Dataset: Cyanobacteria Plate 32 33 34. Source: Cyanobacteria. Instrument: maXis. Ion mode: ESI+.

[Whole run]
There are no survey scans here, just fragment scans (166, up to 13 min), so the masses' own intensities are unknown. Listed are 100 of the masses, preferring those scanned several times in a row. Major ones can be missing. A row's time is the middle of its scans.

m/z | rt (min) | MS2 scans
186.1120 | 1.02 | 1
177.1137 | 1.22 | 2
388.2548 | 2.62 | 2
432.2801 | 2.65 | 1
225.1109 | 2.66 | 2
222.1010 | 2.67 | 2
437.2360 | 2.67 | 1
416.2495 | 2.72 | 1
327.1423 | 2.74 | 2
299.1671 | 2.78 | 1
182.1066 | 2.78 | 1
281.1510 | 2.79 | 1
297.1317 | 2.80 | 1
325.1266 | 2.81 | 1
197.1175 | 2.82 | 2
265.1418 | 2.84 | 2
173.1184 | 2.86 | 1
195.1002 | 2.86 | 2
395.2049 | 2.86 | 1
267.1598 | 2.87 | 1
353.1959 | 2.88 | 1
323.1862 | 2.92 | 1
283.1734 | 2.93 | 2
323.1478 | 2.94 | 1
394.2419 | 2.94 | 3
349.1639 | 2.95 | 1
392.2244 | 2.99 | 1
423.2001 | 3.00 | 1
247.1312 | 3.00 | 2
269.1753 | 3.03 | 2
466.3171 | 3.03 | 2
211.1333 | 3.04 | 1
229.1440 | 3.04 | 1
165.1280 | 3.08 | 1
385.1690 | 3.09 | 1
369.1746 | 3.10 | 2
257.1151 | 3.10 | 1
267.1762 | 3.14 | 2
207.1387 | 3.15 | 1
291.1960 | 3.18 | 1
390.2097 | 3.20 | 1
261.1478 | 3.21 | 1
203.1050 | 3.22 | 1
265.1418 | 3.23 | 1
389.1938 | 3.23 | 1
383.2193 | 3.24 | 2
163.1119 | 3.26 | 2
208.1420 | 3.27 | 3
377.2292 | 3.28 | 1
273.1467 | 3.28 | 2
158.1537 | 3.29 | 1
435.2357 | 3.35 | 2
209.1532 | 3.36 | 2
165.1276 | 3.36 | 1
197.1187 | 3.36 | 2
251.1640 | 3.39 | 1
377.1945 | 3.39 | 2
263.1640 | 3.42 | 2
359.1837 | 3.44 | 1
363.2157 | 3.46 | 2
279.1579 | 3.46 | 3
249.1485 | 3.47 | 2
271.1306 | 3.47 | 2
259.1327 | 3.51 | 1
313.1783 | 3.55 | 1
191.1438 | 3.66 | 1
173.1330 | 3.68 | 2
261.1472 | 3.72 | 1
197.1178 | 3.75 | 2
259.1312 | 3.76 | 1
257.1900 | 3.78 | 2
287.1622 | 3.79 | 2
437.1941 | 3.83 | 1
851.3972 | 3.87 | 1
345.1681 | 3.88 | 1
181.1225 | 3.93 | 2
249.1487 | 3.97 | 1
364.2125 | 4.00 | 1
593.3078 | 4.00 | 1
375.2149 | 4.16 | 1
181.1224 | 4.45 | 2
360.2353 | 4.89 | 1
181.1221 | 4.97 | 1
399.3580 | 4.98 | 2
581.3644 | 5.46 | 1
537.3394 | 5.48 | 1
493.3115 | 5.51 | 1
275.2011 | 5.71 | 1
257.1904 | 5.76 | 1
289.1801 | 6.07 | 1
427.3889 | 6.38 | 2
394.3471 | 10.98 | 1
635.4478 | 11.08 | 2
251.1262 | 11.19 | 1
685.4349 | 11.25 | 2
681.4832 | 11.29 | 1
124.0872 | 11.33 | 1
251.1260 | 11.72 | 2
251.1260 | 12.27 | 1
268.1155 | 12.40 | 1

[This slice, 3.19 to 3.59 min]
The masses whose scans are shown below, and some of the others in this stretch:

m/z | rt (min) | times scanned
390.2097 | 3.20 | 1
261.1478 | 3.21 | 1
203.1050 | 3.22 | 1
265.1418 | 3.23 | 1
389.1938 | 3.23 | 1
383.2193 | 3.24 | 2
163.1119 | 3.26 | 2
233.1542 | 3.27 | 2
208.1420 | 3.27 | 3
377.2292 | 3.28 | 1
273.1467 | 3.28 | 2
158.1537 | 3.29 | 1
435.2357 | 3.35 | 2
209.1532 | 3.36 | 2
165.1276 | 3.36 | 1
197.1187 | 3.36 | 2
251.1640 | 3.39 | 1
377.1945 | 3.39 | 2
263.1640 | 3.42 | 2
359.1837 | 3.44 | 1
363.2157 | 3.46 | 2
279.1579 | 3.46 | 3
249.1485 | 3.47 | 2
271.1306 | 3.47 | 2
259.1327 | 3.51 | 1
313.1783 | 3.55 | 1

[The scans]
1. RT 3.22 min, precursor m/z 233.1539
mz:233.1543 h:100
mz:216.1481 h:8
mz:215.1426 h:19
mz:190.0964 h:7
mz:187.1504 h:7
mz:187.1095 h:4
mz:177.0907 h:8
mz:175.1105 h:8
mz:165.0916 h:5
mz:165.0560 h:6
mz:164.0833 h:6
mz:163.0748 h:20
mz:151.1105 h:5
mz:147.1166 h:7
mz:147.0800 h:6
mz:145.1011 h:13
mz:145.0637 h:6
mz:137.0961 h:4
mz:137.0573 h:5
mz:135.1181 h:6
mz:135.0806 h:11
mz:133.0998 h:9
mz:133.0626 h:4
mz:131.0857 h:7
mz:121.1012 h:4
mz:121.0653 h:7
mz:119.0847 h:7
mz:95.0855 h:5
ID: Ion formula C15H21O2+; adduct and structure open. (p = 1.00).
Peak formulas, by exact mass:
95.0855: C7H11+ (C8H10O2 lost)
119.0847: C9H11+ (C6H10O2 lost)
121.0653: C8H9O+ (C7H12O lost)
131.0857: C10H11+ (C5H10O2 lost)
137.0961: C9H13O+ (C6H8O lost)
145.0637: C10H9O+ (C5H12O lost)
147.0800: C10H11O+ (C5H10O lost)
147.1166: C11H15+ (C4H6O2 lost)
163.0748: C10H11O2+ (C5H10 lost)
164.0833: C10H12O2+•
165.0916: C10H13O2+ (C5H8 lost)
175.1105: C12H15O+ (C3H6O lost)
177.0907: C11H13O2+ (C4H8 lost)
215.1426: C15H19O+ (H2O lost)
233.1543: precursor

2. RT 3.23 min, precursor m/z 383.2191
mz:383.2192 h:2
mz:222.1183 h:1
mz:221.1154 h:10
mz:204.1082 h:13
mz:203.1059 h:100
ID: Ion formula C22H32NaO4+; adduct and structure open. (p = 0.99).
Peak formulas, by exact mass:
203.1059: C13H15O2+ (C9H17NaO2 lost)
221.1154: C11H18NaO3+ (C11H14O lost)
383.2192: precursor

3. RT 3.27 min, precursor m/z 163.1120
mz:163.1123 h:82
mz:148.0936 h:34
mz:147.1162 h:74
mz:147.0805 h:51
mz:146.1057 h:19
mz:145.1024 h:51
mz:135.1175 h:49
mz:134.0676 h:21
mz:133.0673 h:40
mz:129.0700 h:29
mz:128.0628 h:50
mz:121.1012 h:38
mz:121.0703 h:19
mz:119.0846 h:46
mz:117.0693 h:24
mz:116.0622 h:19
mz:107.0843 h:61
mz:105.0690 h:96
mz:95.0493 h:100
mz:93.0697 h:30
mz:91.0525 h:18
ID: Ion formula C11H15O+; adduct and structure open. (p = 1.00).
Peak formulas, by exact mass:
93.0697: C7H9+ (C4H6O lost)
95.0493: C6H7O+ (C5H8 lost)
105.0690: C8H9+ (C3H6O lost)
116.0622: C9H8+•
117.0693: C9H9+ (C2H6O lost)
119.0846: C9H11+ (C2H4O lost)
129.0700: C10H9+
135.1175: C10H15+ (CO lost)
147.0805: C10H11O+ (CH4 lost)

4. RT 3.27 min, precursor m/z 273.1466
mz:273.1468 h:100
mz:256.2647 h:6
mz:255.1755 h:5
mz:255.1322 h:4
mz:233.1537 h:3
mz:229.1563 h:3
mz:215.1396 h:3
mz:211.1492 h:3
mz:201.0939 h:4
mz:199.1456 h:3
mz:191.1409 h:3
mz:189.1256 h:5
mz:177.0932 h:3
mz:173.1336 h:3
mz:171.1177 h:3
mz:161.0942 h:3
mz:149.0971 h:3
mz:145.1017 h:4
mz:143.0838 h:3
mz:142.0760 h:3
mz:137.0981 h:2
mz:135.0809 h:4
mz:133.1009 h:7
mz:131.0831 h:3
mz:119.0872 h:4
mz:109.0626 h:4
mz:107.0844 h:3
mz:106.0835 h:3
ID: Ion formula C15H22NaO3+; adduct and structure open. (p = 0.93).
Peak formulas, by exact mass:
107.0844: C8H11+ (C7H11NaO3 lost)
109.0626: C5H10NaO+ (C10H12O2 lost)
133.1009: C10H13+ (C5H9NaO3 lost)
161.0942: C9H14NaO+ (C6H8O2 lost)
171.1177: C13H15+
173.1336: C13H17+ (C2H5NaO3 lost)
189.1256: C11H18NaO+ (C4H4O2 lost)
191.1409: C11H20NaO+ (C4H2O2 lost)
215.1396: C13H20NaO+ (C2H2O2 lost)
229.1563: C14H22NaO+ (CO2 lost)
233.1537: C15H21O2+ (HNaO lost)
273.1468: precursor

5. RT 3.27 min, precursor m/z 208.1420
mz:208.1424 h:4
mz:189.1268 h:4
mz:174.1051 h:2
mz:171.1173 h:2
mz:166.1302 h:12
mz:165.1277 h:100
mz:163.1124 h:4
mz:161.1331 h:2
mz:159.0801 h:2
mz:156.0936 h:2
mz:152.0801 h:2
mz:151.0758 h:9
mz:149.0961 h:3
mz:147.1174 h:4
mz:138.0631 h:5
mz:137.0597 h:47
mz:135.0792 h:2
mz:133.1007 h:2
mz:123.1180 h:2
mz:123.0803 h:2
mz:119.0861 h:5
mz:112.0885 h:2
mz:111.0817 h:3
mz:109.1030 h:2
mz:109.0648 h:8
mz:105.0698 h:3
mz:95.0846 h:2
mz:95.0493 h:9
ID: Ion formula C13H19O2+; adduct and structure open. What was isolated is the M+1 isotope of that ion. (p = 0.97)

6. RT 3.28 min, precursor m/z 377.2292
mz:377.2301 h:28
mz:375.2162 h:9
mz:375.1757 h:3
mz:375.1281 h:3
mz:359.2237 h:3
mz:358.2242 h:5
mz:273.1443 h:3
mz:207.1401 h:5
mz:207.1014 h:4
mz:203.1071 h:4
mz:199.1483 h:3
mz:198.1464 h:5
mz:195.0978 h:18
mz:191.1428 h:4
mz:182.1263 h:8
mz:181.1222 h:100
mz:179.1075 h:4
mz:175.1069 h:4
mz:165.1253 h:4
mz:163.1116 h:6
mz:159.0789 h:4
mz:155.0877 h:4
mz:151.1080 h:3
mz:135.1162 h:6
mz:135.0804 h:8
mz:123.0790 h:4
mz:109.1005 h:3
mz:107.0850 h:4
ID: Best ion formula, uncertain: C20H34NaO5+. This scan alone may not settle the call. (p = 0.59).
Peak formulas, by exact mass:
123.0790: C6H12NaO+
135.1162: C10H15+
165.1253: C9H18NaO+
181.1222: C11H17O2+ (C9H17NaO3 lost)
191.1428: C13H19O+ (C7H15NaO4 lost)
195.0978: C9H16NaO3+ (C11H18O2 lost)
377.2301: precursor
Structure candidates for C20H34O5 [M+Na]+, most likely first:
7% dinoprost, CCCCCC(O)C=CC1C(O)CC(O)C1CC=CCCCC(=O)O
3% PGD1, CCCCCC(O)C=CC1C(=O)CC(O)C1CCCCCCC(=O)O
90% not listed

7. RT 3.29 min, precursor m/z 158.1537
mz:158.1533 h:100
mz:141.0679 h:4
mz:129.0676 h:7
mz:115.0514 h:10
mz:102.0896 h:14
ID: Ion formula C9H20NO+; adduct and structure open. This scan alone may not settle the call.

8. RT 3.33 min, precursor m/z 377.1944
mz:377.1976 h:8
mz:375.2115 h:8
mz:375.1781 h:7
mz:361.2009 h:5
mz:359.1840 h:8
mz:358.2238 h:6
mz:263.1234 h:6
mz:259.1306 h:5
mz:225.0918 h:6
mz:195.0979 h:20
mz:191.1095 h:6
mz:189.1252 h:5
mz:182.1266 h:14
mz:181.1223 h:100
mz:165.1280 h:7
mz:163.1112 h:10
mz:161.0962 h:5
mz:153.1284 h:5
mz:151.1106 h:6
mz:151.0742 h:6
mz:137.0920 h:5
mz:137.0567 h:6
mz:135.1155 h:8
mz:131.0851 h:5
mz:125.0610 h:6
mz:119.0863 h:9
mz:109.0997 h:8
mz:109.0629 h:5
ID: Best ion formula, uncertain: C19H30NaO6+. Another ion of the same compound would help confirm this. (p = 0.64).
Peak formulas, by exact mass:
109.0629: C5H10NaO+
119.0863: C9H11+
131.0851: C10H11+
137.0567: C6H10NaO2+
151.0742: C9H11O2+
151.1106: C10H15O+
153.1284: C10H17O+
161.0962: C11H13O+
165.1280: C11H17O+
181.1223: C11H17O2+ (C8H13NaO4 lost)
189.1252: C11H18NaO+ (C8H12O5 lost)
195.0979: C9H16NaO3+ (C10H14O3 lost)
259.1306: C14H20NaO3+ (C5H10O3 lost)
263.1234: C13H20NaO4+ (C6H10O2 lost)
359.1840: C19H28NaO5+ (H2O lost)
377.1976: precursor

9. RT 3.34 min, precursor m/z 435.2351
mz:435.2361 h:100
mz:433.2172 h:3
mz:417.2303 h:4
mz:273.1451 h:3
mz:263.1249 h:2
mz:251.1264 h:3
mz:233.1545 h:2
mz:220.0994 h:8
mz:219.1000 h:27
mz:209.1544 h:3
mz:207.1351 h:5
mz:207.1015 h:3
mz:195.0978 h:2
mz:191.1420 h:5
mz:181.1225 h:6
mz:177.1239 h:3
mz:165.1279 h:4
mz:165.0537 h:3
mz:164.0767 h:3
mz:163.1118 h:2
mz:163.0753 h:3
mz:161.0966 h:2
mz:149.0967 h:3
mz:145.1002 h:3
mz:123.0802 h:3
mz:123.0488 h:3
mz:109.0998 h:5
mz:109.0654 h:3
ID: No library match. No formula scored well. Fragments with one fitting formula: 165.1279 C11H17O+, 149.0967 C10H13O+, 109.0654 C7H9O+.

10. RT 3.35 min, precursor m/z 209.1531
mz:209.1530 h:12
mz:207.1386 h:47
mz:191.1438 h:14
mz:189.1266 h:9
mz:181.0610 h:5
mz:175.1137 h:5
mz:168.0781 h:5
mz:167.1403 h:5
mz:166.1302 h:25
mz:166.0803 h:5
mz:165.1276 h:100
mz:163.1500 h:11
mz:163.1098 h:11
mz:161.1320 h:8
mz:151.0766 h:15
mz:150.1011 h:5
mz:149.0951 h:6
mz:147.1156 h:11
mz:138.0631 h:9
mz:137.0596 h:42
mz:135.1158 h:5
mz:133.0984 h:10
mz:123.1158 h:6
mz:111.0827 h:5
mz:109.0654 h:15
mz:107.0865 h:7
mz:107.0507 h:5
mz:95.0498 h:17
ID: Likely formula C13H20O2 ([M+H]+, ion C13H21O2+). (p = 0.79).
Peak formulas, by exact mass:
95.0498: C6H7O+ (C7H14O lost)
107.0865: C8H11+ (C5H10O2 lost)
109.0654: C7H9O+ (C6H12O lost)
123.1158: C9H15+ (C4H6O2 lost)
135.1158: C10H15+ (C3H6O2 lost)
137.0596: C8H9O2+ (C5H12 lost)
149.0951: C10H13O+ (C3H8O lost)
161.1320: C12H17+ (CH4O2 lost)
165.1276: C11H17O+ (C2H4O lost)
191.1438: C13H19O+ (H2O lost)
209.1530: precursor

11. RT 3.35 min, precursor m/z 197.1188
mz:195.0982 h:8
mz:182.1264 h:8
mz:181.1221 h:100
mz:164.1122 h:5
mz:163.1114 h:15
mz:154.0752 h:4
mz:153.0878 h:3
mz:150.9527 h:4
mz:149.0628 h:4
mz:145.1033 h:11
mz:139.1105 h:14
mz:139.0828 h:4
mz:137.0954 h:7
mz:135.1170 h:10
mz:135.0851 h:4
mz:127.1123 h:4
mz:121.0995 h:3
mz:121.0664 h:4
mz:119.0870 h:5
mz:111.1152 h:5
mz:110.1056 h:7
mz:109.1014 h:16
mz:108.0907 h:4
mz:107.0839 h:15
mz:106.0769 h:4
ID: Best ion formula, uncertain: C11H17O3+. Another ion of the same compound would help confirm this.

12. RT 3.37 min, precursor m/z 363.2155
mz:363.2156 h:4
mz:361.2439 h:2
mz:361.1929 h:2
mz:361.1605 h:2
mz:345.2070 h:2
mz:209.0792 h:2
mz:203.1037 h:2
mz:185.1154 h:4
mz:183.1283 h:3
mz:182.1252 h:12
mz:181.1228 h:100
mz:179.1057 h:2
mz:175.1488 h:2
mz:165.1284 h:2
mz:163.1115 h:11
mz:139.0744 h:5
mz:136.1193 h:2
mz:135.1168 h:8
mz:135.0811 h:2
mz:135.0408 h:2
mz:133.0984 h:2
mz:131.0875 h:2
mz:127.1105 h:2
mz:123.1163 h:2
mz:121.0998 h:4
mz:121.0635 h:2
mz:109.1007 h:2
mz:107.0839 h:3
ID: Best ion formula, uncertain: C19H32NaO5+. The call may need more than this one scan. (p = 0.56).
Peak formulas, by exact mass:
135.1168: C10H15+
139.0744: C8H11O2+
181.1228: C11H17O2+ (C8H15NaO3 lost)
185.1154: C8H18NaO3+ (C11H14O2 lost)
363.2156: precursor

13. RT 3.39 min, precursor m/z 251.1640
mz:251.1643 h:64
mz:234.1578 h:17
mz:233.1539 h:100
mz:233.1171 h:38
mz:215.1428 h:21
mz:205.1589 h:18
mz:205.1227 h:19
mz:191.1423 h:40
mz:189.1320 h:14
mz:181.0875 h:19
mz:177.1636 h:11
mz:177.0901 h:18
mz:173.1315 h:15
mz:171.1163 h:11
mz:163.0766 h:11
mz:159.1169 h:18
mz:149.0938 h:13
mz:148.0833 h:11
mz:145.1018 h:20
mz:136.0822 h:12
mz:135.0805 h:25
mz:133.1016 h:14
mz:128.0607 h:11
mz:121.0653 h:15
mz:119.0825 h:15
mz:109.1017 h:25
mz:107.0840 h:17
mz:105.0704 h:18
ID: Likely formula C15H22O3 ([M+H]+, ion C15H23O3+). (p = 1.00).
Peak formulas, by exact mass:
105.0704: C8H9+ (C7H14O3 lost)
109.1017: C8H13+ (C7H10O3 lost)
121.0653: C8H9O+ (C7H14O2 lost)
133.1016: C10H13+ (C5H10O3 lost)
159.1169: C12H15+ (C3H8O3 lost)
171.1163: C13H15+
173.1315: C13H17+ (C2H6O3 lost)
177.0901: C11H13O2+ (C4H10O lost)
177.1636: C13H21+ (C2H2O3 lost)
191.1423: C13H19O+ (C2H4O2 lost)
205.1227: C13H17O2+ (C2H6O lost)
205.1589: C14H21O+ (CH2O2 lost)
215.1428: C15H19O+ (2 H2O lost)
233.1539: C15H21O2+ (H2O lost)
251.1643: precursor
Structure candidates for C15H22O3 [M+H]+, most likely first:
16% Warburganal, CC1(C)CCCC2(C)C1CC=C(C=O)C2(O)C=O
5% CC1(C)CCCC2(C)C3=C(COC3O)C(=O)CC12
79% not listed

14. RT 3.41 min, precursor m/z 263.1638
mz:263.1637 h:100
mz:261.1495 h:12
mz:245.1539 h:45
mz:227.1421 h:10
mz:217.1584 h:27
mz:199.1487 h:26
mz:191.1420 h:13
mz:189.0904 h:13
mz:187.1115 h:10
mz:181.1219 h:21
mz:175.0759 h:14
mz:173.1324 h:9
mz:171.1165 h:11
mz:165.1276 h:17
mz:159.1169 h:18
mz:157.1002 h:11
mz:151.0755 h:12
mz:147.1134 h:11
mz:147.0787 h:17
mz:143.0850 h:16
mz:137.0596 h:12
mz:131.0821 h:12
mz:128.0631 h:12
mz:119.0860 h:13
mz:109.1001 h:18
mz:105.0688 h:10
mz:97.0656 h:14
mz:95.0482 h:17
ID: Likely formula C16H22O3 ([M+H]+, ion C16H23O3+). (p = 0.84).
Peak formulas, by exact mass:
95.0482: C6H7O+ (C10H16O2 lost)
97.0656: C6H9O+ (C10H14O2 lost)
105.0688: C8H9+ (C8H14O3 lost)
109.1001: C8H13+ (C8H10O3 lost)
119.0860: C9H11+ (C7H12O3 lost)
128.0631: C10H8+•
137.0596: C8H9O2+ (C8H14O lost)
143.0850: C11H11+ (C5H12O3 lost)
151.0755: C9H11O2+ (C7H12O lost)
157.1002: C12H13+ (C4H10O3 lost)
159.1169: C12H15+ (C4H8O3 lost)
165.1276: C11H17O+ (C5H6O2 lost)
171.1165: C13H15+ (C3H8O3 lost)
173.1324: C13H17+ (C3H6O3 lost)
175.0759: C11H11O2+ (C5H12O lost)
181.1219: C11H17O2+ (C5H6O lost)
187.1115: C13H15O+ (C3H8O2 lost)
189.0904: C12H13O2+ (C4H10O lost)
191.1420: C13H19O+ (C3H4O2 lost)
199.1487: C15H19+ (CH2O2 + H2O lost)
217.1584: C15H21O+ (CH2O2 lost)
227.1421: C16H19O+ (2 H2O lost)
245.1539: C16H21O2+ (H2O lost)
263.1637: precursor

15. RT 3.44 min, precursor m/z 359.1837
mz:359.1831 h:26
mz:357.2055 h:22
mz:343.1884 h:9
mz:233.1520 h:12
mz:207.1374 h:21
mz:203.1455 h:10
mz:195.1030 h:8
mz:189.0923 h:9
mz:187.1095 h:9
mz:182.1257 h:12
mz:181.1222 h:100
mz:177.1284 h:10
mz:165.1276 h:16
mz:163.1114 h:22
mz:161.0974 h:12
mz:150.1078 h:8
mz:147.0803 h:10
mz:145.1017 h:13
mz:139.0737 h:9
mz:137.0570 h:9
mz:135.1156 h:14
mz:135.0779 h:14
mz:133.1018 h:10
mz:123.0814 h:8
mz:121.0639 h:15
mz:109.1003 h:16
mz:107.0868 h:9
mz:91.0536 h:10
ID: Best ion formula, uncertain: C19H28NaO5+. Another ion of the same compound would help confirm this. (p = 0.84).
Peak formulas, by exact mass:
91.0536: C7H7+
109.1003: C8H13+
121.0639: C8H9O+
123.0814: C8H11O+
133.1018: C10H13+
137.0570: C6H10NaO2+
139.0737: C6H12NaO2+
147.0803: C10H11O+
165.1276: C11H17O+ (C8H11NaO4 lost)
177.1284: C12H17O+ (C7H11NaO4 lost)
181.1222: C11H17O2+ (C8H11NaO3 lost)
187.1095: C11H16NaO+ (C8H12O4 lost)
207.1374: C13H19O2+ (C6H9NaO3 lost)
359.1831: precursor

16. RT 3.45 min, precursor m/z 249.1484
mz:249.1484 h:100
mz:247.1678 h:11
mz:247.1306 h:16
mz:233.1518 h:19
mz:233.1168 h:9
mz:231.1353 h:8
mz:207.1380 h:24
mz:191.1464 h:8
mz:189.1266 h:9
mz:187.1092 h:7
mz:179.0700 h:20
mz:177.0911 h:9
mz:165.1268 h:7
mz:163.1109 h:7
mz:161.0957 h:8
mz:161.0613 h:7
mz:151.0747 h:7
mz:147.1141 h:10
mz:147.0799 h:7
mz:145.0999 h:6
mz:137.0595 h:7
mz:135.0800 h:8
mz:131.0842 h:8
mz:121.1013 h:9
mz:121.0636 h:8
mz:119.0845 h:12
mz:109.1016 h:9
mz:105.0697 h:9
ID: Likely formula C15H20O3 ([M+H]+, ion C15H21O3+). (p = 0.91).
Peak formulas, by exact mass:
105.0697: C8H9+ (C7H12O3 lost)
109.1016: C8H13+ (C7H8O3 lost)
119.0845: C9H11+ (C6H10O3 lost)
137.0595: C8H9O2+ (C7H12O lost)
147.0799: C10H11O+ (C5H10O2 lost)
151.0747: C9H11O2+ (C6H10O lost)
161.0957: C11H13O+ (C4H8O2 lost)
165.1268: C11H17O+ (C4H4O2 lost)
177.0911: C11H13O2+ (C4H8O lost)
179.0700: C10H11O3+ (C5H10 lost)
189.1266: C13H17O+ (C2H4O2 lost)
207.1380: C13H19O2+ (C2H2O lost)
233.1168: C14H17O3+ (CH4 lost)
249.1484: precursor

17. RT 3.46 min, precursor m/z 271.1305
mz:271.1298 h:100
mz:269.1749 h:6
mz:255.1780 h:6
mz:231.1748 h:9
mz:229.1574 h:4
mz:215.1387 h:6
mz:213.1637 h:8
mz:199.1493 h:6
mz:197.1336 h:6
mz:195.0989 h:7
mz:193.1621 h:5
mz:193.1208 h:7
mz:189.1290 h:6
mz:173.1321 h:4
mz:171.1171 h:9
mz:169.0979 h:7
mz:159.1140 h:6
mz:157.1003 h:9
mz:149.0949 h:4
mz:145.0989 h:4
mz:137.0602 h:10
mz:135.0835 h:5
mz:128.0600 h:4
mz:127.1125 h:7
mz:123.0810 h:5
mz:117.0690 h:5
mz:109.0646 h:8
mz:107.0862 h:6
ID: Appears at about the same time as scan 16, and together they fit one molecule, C15H20O3, as [M+H]+ there and [M+Na]+ here. The ion is then C15H20NaO3+.
Peak formulas, by exact mass:
107.0862: C8H11+ (C7H9NaO3 lost)
109.0646: C7H9O+ (C8H11NaO2 lost)
117.0690: C9H9+ (C6H11NaO3 lost)
123.0810: C8H11O+ (C7H9NaO2 lost)
127.1125: C8H15O+ (C7H5NaO2 lost)
137.0602: C8H9O2+ (C7H11NaO lost)
149.0949: C10H13O+ (C5H7NaO2 lost)
157.1003: C12H13+ (C3H7NaO3 lost)
171.1171: C13H15+ (C2H5NaO3 lost)
173.1321: C13H17+ (C2H3NaO3 lost)
195.0989: C9H16NaO3+ (C6H4 lost)
197.1336: C15H17+
271.1298: precursor
Structure candidates for C15H20O3 [M+Na]+, most likely first:
7% Terrecyclic Acid, C=C1C(=O)CC2C3CCC(C(=O)O)C12CC3(C)C
4% ophioceric acid, CC1=C2CC(C)(C)CC3CC3(C(=O)O)C2CC1=O
89% not listed

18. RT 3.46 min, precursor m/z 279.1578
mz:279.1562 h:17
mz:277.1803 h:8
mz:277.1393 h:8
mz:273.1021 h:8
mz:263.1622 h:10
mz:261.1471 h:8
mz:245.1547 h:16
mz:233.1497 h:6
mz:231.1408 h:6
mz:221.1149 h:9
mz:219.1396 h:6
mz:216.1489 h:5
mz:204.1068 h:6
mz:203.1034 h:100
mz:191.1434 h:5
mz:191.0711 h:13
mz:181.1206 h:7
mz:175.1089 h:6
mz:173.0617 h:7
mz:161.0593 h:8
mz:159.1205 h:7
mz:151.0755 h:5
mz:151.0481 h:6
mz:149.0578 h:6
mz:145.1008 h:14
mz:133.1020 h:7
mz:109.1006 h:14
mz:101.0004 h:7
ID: Best ion formula, uncertain: C16H23O4+. This scan alone may not settle the call. Much of the strong signal is not assigned to this ion.

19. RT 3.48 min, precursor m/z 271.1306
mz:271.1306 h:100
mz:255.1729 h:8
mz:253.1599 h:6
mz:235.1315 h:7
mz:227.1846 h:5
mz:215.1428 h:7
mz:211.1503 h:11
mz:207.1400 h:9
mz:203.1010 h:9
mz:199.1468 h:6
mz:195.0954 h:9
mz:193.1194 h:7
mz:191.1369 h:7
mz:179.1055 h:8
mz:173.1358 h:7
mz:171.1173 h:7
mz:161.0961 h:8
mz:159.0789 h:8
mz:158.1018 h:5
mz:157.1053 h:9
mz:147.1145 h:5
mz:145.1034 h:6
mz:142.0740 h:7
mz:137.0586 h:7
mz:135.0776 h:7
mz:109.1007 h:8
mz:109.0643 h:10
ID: Comes out with scan 16, and the two masses fit one molecule, C15H20O3, as [M+H]+ there and [M+Na]+ here. That would make the ion C15H20NaO3+.

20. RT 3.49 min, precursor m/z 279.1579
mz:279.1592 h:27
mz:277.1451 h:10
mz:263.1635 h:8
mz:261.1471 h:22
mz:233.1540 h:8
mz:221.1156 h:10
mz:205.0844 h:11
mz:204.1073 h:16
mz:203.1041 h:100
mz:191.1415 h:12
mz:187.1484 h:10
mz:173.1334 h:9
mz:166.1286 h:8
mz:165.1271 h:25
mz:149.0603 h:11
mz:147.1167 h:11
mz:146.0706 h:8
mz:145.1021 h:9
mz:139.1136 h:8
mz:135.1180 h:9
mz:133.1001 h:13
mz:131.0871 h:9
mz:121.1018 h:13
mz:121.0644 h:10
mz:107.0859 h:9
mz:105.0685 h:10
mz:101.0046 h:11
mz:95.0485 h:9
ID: Best ion formula, uncertain: C16H23O4+.

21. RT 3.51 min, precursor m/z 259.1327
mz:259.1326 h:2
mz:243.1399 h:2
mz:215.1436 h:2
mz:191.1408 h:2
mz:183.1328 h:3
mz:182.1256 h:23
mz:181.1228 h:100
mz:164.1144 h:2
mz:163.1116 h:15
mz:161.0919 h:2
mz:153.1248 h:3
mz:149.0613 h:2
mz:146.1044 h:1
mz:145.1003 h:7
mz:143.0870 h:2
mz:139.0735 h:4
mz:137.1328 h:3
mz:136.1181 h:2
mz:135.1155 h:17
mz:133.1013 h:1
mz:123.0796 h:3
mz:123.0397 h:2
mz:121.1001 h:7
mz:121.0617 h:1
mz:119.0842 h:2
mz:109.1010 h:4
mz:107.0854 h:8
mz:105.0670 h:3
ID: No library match. Tentative formulas, best first: C16H19O3+, score 0.84. If C16H19O3+: peaks explained: 109.1010 C8H13+, 107.0854 C8H11+.

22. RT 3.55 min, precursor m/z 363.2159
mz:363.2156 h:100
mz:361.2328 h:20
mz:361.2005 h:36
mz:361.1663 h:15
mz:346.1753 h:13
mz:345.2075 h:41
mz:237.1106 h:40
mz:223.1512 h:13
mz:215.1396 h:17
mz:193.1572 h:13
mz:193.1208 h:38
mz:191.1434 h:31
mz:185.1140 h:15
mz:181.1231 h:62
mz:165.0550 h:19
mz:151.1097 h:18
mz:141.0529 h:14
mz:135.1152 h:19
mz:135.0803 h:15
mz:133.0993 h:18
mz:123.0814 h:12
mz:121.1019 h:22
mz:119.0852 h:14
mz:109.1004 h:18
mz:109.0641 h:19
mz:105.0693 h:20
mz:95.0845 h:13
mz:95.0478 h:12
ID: Likely formula C21H30O5 ([M+H]+, ion C21H31O5+).

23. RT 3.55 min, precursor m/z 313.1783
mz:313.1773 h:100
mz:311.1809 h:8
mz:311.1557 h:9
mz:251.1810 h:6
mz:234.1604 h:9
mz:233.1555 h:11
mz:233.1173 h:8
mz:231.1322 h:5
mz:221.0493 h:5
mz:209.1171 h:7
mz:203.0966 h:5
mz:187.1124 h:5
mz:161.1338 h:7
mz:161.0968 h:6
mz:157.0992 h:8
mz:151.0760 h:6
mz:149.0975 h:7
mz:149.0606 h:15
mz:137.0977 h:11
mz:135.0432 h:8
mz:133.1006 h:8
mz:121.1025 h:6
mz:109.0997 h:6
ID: Best ion formula, uncertain: C18H26NaO3+. This scan alone may not settle the call. (p = 0.78).
Peak formulas, by exact mass:
133.1006: C10H13+ (C8H13NaO3 lost)
135.0432: C8H7O2+ (C10H19NaO lost)
149.0606: C9H9O2+ (C9H17NaO lost)
151.0760: C9H11O2+ (C9H15NaO lost)
161.0968: C11H13O+ (C7H13NaO2 lost)
187.1124: C13H15O+ (C5H11NaO2 lost)
209.1171: C12H17O3+ (C6H9Na lost)
233.1173: C14H17O3+ (C4H9Na lost)
313.1773: precursor

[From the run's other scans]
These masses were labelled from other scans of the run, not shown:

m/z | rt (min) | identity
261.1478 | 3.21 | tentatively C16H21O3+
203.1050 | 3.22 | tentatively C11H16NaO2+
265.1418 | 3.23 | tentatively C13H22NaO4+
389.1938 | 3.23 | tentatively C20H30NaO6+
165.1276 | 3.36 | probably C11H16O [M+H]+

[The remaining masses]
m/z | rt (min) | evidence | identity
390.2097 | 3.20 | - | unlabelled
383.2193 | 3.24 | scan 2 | C22H32NaO4+
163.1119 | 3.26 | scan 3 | C11H15O+
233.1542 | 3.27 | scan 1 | C15H21O2+
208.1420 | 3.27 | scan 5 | perhaps an isotope peak of C13H19O2+
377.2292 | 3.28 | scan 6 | tentatively C20H34NaO5+
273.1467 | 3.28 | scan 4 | C15H22NaO3+
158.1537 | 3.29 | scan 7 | probably C9H20NO+
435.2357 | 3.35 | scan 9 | unlabelled
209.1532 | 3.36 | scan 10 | probably C13H20O2 [M+H]+
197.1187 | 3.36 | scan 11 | tentatively C11H17O3+
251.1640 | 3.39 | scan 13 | probably C15H22O3 [M+H]+
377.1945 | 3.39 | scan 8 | tentatively C19H30NaO6+
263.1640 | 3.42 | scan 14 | probably C16H22O3 [M+H]+
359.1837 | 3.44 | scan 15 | tentatively C19H28NaO5+
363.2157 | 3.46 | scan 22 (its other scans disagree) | probably C21H30O5 [M+H]+
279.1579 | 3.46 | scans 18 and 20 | tentatively C16H23O4+ (the spectrum may be mixed)
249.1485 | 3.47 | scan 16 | probably C15H20O3 [M+H]+
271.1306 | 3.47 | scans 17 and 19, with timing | probably [M+Na]+ of the molecule that gives 249.1485 (C15H20O3)
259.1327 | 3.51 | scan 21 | unlabelled
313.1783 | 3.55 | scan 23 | tentatively C18H26NaO3+

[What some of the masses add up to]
- At 3.47 min, 2 masses probably come from one molecule, C15H20O3: 249.1485 [M+H]+ and 271.1306 [M+Na]+.